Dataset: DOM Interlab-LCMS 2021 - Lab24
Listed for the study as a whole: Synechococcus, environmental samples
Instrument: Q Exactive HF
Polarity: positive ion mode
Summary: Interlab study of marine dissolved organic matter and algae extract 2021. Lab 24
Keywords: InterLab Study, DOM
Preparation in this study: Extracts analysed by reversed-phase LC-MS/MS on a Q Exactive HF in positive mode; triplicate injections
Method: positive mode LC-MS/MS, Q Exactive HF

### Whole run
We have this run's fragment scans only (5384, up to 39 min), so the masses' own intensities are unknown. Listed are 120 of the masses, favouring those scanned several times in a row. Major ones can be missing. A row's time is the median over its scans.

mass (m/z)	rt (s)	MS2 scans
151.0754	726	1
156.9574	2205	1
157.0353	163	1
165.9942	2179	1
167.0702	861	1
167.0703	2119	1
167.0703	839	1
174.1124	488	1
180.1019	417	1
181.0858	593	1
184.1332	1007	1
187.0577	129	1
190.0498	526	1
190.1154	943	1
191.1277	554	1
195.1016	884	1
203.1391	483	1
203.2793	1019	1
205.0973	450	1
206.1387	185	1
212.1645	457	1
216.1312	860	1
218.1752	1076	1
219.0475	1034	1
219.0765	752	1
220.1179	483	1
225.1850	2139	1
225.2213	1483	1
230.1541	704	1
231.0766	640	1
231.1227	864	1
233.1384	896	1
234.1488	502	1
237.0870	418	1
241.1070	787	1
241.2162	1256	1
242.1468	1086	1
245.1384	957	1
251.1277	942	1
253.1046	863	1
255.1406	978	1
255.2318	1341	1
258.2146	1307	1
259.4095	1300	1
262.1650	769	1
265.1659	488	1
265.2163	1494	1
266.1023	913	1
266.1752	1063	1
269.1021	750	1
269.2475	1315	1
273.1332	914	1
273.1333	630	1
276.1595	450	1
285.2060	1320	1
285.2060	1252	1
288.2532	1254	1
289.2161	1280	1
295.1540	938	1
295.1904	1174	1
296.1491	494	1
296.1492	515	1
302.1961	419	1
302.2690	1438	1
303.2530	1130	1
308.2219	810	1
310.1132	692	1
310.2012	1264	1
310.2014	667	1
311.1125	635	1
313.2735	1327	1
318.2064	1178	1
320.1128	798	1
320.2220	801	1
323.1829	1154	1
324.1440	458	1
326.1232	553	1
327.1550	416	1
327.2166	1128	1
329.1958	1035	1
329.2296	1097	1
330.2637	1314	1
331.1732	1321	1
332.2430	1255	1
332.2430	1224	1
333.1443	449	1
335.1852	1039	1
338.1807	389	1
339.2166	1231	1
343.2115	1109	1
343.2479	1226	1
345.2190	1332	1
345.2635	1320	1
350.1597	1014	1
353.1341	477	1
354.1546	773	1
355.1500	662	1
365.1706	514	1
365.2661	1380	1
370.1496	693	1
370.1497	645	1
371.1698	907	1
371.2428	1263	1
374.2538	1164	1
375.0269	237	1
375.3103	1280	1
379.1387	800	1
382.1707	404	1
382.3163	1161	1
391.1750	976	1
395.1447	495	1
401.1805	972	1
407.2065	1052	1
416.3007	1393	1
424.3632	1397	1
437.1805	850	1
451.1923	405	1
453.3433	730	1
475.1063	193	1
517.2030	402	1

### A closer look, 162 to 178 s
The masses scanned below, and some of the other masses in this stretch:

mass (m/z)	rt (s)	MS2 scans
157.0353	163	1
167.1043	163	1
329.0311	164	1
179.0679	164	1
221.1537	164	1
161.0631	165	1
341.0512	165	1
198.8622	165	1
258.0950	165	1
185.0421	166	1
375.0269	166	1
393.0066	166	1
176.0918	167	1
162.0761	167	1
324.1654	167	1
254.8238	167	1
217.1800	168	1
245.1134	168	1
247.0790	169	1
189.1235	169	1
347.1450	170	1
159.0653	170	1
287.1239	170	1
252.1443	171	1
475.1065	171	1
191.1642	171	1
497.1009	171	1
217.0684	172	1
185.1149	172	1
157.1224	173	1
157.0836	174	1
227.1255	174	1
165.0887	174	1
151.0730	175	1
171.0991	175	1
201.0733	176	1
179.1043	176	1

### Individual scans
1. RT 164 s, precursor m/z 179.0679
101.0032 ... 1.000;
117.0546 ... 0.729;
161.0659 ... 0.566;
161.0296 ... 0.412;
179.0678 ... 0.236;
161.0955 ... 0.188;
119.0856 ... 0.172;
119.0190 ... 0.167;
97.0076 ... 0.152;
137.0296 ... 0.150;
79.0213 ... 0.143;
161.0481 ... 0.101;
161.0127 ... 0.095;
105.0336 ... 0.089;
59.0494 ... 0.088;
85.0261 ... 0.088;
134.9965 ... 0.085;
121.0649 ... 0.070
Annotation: Fragments with one fitting formula: 117.0546 C5H9O3+, 59.0494 C3H7O+. No confident formula. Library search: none.

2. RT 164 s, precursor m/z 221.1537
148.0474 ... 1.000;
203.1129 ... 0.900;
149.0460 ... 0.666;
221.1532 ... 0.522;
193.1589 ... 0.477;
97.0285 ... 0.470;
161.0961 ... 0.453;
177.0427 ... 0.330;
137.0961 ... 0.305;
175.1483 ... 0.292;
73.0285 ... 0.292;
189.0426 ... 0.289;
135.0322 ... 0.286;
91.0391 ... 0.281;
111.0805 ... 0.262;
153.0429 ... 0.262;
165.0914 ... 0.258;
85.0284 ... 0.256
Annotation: Precursor loses CO to 193.1589, CH2O2 to 175.1483, C4H8 to 165.0914. Assigned ions: 193.1589 C13H21O+, 97.0285 C5H5O2+. Ion C14H21O2+, likely [M+H]+ of C14H20O2; structure open.

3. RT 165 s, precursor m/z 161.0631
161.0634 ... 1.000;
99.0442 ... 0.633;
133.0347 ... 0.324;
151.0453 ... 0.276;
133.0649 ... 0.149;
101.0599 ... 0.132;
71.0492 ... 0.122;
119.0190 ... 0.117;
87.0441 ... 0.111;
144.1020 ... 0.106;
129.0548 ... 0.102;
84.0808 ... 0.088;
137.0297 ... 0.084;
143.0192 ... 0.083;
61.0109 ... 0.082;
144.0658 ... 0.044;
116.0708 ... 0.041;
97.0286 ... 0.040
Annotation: Fragments with one fitting formula: 101.0599 C5H9O2+, 99.0442 C5H7O2+, 87.0441 C4H7O2+, 84.0808 C5H10N+, 71.0492 C4H7O+. No confident formula. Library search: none.

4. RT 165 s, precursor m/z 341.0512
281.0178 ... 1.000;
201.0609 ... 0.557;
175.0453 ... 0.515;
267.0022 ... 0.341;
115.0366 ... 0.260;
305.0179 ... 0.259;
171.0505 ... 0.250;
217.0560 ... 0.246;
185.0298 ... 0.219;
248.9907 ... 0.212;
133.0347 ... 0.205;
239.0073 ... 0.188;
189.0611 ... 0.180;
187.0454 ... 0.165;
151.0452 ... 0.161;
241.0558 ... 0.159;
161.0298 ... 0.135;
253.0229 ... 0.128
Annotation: Peaks explained: 217.0560 C5H13O9+, 201.0609 C5H13O8+, 171.0505 C4H11O7+, 115.0366 C3H8NaO3+. Tentative composition C9H18NaO10S+.

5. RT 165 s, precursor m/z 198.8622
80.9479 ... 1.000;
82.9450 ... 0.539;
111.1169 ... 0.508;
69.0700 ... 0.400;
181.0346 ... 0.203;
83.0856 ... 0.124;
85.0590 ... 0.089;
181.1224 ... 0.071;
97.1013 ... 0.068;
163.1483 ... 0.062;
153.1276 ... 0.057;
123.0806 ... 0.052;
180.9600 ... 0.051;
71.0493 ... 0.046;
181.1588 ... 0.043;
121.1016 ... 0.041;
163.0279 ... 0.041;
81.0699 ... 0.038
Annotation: No confident formula. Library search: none.

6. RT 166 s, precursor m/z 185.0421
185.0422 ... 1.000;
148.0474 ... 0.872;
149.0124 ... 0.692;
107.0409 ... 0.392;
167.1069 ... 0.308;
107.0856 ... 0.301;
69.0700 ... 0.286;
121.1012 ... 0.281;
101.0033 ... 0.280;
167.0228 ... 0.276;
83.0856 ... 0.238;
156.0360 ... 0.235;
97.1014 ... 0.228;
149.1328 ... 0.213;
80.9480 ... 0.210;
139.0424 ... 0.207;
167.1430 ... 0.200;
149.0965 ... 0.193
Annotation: Tentative composition C6H10NaO5+.

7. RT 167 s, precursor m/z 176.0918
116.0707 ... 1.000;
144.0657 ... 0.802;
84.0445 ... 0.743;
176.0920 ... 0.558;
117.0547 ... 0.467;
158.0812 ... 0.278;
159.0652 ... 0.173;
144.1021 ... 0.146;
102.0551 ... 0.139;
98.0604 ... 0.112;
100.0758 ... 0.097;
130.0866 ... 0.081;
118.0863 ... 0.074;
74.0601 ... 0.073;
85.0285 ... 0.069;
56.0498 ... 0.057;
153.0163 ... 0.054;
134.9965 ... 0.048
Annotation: Assigned product ions: 144.0657 C6H10NO3+, 116.0707 C5H10NO2+, 84.0445 C4H6NO+. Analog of Glutamic acid gamma methyl ester (COC(=O)CCC(N)C(=O)O); mass difference +14.0157, +CH2. Formula C7H13NO4, [M+H]+. The link is tentative.

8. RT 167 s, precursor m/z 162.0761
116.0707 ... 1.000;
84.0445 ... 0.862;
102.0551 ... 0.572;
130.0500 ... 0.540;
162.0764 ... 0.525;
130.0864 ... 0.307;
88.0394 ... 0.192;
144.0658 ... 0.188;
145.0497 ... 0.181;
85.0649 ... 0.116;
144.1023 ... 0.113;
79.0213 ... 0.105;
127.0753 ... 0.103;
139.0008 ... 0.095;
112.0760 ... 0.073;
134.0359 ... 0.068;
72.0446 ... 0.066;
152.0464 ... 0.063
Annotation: Peaks explained: 116.0707 C5H10NO2+, 84.0445 C4H6NO+. Formula C6H11NO4, ion [M+H]+. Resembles Glutamic acid gamma methyl ester (C(CC(N)C(=O)O)C(=O)OC) but not peak for peak; possibly an isomer.

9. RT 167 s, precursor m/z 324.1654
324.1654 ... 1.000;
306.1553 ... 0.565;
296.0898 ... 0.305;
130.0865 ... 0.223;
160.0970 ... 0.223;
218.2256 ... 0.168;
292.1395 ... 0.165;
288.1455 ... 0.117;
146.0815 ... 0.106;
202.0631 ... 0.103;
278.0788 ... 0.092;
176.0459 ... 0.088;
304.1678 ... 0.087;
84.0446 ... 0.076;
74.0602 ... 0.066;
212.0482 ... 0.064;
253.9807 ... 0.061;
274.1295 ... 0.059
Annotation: Precursor loses H2O to 306.1553, CH4O to 292.1395, 2 H2O to 288.1455. Ion C13H26NO8+, likely [M+H]+ of C13H25NO8; structure open. This scan alone may not settle the call.

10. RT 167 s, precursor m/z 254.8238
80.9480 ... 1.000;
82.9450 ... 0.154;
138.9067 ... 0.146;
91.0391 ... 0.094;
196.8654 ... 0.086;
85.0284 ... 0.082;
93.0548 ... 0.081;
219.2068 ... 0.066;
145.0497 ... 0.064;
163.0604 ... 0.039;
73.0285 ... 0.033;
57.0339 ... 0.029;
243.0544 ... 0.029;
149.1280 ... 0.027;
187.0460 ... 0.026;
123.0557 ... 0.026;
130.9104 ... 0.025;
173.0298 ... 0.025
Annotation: Likely salt cluster ion: Cl4Na5+.

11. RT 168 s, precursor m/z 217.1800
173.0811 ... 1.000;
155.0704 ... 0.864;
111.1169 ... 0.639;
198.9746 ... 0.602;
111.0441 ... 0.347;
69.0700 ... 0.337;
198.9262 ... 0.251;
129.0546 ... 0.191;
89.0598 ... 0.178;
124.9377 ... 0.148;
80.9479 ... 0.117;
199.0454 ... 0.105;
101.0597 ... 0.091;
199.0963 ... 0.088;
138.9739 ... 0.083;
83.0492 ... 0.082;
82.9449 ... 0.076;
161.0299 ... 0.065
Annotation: Fragments: 111.1169 C8H15+, 101.0597 C5H9O2+, 83.0492 C5H7O+, 69.0700 C5H9+. Tentative composition C12H25O3+.

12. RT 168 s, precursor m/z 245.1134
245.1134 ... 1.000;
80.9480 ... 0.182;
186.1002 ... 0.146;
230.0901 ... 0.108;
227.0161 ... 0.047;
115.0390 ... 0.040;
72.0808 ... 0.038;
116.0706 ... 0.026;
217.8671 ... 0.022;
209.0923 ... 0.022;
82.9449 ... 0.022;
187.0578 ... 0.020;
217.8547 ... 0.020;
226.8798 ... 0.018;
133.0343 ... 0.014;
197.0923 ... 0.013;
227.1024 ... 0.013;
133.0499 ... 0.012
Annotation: Precursor loses 2 H2O to 209.0923, C5H7NO3 to 116.0706. Fragments: 115.0390 C5H7O3+, 72.0808 C4H10N+. Ion formula C10H17N2O5+; adduct and structure open. Class: Carboxylic acids and derivatives.

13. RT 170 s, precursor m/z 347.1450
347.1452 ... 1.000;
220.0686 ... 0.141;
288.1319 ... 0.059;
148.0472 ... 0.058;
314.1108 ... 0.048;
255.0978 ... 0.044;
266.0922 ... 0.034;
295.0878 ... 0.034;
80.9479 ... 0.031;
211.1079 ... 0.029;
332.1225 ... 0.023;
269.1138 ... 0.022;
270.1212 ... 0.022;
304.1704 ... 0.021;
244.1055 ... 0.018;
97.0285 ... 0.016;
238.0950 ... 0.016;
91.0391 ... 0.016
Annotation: Peaks explained: 269.1138 C12H17N2O5+, 255.0978 C11H15N2O5+, 211.1079 C10H15N2O3+. Ion C14H23N2O8+, likely [M+H]+ of C14H22N2O8; structure open.

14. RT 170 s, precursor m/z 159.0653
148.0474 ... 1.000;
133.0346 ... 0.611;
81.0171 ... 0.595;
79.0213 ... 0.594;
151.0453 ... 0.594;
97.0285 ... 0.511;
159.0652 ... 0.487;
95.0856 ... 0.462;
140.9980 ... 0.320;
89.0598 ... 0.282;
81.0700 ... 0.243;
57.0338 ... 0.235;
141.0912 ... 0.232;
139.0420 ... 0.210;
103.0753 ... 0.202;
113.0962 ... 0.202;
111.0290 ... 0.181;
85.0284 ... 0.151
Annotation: Ion C7H11O4+, likely [M+H]+ of C7H10O4; structure open.

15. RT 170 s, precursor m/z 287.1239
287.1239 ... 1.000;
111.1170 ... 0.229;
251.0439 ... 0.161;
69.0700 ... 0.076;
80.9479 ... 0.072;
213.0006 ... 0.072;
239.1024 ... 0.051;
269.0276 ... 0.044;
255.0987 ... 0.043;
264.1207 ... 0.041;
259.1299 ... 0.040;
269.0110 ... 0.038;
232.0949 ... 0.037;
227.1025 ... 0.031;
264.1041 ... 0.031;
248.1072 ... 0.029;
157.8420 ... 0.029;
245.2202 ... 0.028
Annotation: Precursor loses CO to 259.1299, CH4O to 255.0987, C2H4O2 to 227.1025. Fragments with one fitting formula: 111.1170 C8H15+, 69.0700 C5H9+. No confident formula. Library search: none.

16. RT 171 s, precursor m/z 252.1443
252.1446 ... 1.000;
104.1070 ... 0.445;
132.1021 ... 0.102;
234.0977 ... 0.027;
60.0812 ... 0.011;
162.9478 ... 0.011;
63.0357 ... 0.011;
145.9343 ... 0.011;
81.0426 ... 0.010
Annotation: Fragments: 132.1021 C6H14NO2+, 104.1070 C5H14NO+. Ion C10H22NO6+, likely [M]+ of C10H22NO6; structure open.
Candidates for C10H22NO6 [M]+, with the chance of each:
  C[N+](C)(C)CCOC(=O)C(O)C(O)C(O)CO (in silico), p=20%
  other, p=80%

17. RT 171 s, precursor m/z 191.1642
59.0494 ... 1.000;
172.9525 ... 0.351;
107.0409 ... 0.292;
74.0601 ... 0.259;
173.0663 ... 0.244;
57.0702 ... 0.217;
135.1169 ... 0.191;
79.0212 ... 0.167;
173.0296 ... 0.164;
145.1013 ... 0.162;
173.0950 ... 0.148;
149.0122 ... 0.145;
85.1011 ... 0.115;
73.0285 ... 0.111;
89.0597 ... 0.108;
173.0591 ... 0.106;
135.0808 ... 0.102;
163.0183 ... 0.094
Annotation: Assigned ions: 85.1011 C6H13+, 59.0494 C3H7O+, 57.0702 C4H9+. Ion C10H23O3+, likely [M+H]+ of C10H22O3; structure open.

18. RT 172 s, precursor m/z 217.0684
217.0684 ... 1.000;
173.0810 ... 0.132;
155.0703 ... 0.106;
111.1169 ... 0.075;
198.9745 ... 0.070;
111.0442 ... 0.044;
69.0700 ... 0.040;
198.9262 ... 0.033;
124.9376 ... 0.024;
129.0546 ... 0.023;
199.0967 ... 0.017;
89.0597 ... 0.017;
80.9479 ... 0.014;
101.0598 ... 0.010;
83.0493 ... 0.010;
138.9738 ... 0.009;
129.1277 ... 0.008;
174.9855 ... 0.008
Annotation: Tentative composition C7H14NaO6+. This ion alone may not settle the call.

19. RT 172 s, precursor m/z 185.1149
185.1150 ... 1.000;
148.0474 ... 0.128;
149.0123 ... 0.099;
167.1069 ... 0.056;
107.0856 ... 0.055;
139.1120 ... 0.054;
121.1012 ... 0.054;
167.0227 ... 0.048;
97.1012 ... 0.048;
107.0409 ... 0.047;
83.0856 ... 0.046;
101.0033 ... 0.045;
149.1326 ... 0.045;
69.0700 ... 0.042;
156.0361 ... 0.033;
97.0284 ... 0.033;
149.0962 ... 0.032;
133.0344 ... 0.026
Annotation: Assigned ions: 107.0856 C8H11+, 97.1012 C7H13+. Ion formula C8H18NaO3+; adduct and structure open.

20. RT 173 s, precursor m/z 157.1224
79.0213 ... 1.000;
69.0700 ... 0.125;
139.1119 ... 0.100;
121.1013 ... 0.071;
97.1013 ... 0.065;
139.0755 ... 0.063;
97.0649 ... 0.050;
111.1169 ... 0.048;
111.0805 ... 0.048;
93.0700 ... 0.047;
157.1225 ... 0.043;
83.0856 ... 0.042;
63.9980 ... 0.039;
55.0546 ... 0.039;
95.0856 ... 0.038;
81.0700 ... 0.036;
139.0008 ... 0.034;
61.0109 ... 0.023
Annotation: Precursor loses H2O to 139.1119. Peaks explained: 139.1119 C9H15O+, 69.0700 C5H9+. Ion C9H17O2+, likely [M+H]+ of C9H16O2; structure open. Much of the strong signal is not assigned to this ion.

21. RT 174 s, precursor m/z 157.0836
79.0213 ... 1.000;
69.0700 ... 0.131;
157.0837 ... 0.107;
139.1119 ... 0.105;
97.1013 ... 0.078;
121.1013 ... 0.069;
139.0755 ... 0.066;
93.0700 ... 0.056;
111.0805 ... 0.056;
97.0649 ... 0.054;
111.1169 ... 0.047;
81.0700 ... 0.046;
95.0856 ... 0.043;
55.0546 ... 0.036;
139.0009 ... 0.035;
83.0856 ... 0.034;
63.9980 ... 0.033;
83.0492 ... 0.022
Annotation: Assigned product ions: 97.0649 C6H9O+, 81.0700 C6H9+, 69.0700 C5H9+. Tentative composition C6H14NaO3+. Much of the strong signal is not assigned to this ion.

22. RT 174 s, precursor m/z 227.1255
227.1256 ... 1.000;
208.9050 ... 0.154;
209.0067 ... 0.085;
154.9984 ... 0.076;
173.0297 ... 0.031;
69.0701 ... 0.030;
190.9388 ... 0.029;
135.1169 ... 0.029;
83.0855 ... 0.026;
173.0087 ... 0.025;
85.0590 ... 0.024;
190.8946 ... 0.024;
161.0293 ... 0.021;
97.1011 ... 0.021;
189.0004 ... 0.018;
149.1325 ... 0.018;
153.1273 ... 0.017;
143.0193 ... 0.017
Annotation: Assigned ions: 153.1273 C10H17O+, 135.1169 C10H15+, 97.1011 C7H13+, 83.0855 C6H11+, 69.0701 C5H9+. Tentative composition C10H20NaO4+.

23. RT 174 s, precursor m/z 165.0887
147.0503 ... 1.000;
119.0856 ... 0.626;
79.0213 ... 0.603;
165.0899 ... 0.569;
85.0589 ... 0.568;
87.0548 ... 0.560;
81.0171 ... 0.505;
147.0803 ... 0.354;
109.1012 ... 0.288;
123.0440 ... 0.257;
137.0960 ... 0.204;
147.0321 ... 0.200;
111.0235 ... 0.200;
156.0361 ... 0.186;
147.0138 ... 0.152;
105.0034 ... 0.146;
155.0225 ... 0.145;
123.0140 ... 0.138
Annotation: Fragments with one fitting formula: 109.1012 C8H13+. No confident formula. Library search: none.

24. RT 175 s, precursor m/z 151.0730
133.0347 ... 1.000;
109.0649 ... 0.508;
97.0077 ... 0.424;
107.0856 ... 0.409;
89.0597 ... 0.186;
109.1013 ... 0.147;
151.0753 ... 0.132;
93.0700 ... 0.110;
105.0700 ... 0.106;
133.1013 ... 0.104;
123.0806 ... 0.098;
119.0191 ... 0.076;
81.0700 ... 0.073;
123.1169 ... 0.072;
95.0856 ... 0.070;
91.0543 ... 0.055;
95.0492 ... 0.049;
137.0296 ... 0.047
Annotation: Assigned product ions: 109.0649 C7H9O+, 107.0856 C8H11+. Ion formula C9H11O2+; adduct and structure open.

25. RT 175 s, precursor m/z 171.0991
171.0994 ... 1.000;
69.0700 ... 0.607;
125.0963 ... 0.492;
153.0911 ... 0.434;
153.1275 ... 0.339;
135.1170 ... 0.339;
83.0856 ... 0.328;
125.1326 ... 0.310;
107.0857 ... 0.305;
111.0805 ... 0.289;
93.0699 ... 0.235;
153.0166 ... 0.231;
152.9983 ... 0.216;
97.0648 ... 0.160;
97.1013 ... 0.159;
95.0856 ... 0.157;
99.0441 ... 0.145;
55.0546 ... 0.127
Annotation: Fragments with one fitting formula: 99.0441 C5H7O2+, 97.0648 C6H9O+. No confident formula. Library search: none.

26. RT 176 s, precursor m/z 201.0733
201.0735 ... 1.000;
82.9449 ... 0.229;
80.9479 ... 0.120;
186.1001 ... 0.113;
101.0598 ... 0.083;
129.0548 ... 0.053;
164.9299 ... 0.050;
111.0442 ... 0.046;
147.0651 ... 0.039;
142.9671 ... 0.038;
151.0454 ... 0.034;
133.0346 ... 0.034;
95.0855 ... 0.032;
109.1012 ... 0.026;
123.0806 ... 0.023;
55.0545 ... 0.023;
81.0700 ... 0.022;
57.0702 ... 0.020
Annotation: Fragment formulas: 147.0651 C6H11O4+, 129.0548 C6H9O3+, 111.0442 C6H7O2+, 101.0598 C5H9O2+. Tentative composition C7H14NaO5+.

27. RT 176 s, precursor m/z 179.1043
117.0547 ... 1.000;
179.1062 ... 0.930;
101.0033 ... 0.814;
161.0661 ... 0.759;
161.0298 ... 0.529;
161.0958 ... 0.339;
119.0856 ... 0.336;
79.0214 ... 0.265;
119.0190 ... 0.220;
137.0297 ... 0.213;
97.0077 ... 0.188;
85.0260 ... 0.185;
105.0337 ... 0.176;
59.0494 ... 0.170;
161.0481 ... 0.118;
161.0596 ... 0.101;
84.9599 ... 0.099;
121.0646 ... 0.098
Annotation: Fragments with one fitting formula: 121.0646 C8H9O+, 117.0547 C5H9O3+, 59.0494 C3H7O+. No confident formula. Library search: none.

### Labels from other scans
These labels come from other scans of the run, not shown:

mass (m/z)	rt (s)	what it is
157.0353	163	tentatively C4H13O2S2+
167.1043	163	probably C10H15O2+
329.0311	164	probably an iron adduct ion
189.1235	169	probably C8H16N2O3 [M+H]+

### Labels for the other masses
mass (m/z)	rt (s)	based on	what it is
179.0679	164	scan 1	unknown
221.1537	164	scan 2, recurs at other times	probably C14H20O2 [M+H]+ (perhaps background, or a peak's tail)
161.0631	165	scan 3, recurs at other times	unknown (perhaps background, or a peak's tail)
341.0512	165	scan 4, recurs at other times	tentatively C9H18NaO10S+ (perhaps background, or a peak's tail)
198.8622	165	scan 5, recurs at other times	unknown (perhaps background, or a peak's tail)
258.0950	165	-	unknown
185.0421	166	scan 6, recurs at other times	tentatively C6H10NaO5+ (perhaps background, or a peak's tail)
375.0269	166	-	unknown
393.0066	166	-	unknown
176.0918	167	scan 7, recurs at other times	probably C7H13NO4 [M+H]+ (perhaps background, or a peak's tail)
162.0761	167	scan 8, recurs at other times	tentatively Glutamic acid gamma methyl ester or an isomer, C6H11NO4 [M+H]+ (perhaps background, or a peak's tail)
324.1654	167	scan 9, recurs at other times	probably C13H25NO8 [M+H]+ (perhaps background, or a peak's tail)
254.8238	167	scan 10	probably a salt cluster ion
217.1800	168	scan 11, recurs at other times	tentatively C12H25O3+ (perhaps background, or a peak's tail)
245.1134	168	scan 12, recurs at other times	C10H17N2O5+ (perhaps background, or a peak's tail)
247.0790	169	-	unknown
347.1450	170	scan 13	probably C14H22N2O8 [M+H]+
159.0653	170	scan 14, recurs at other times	probably C7H10O4 [M+H]+ (perhaps background, or a peak's tail)
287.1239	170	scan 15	unknown
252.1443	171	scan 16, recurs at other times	probably C10H22NO6 [M]+ (perhaps background, or a peak's tail)
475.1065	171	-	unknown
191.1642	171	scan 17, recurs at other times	probably C10H22O3 [M+H]+ (perhaps background, or a peak's tail)
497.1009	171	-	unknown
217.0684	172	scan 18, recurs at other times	tentatively C7H14NaO6+ (perhaps background, or a peak's tail)
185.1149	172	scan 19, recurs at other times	probably C8H18NaO3+ (perhaps background, or a peak's tail)
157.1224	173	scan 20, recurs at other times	probably C9H16O2 [M+H]+ (the spectrum may be mixed) (perhaps background, or a peak's tail)
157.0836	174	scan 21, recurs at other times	tentatively C6H14NaO3+ (the spectrum may be mixed) (perhaps background, or a peak's tail)
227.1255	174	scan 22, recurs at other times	tentatively C10H20NaO4+ (perhaps background, or a peak's tail)
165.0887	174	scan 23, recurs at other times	unknown (perhaps background, or a peak's tail)
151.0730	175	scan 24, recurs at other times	probably C9H11O2+ (perhaps background, or a peak's tail)
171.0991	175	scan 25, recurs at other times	unknown (perhaps background, or a peak's tail)
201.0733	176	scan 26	tentatively C7H14NaO5+
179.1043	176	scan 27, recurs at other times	unknown (perhaps background, or a peak's tail)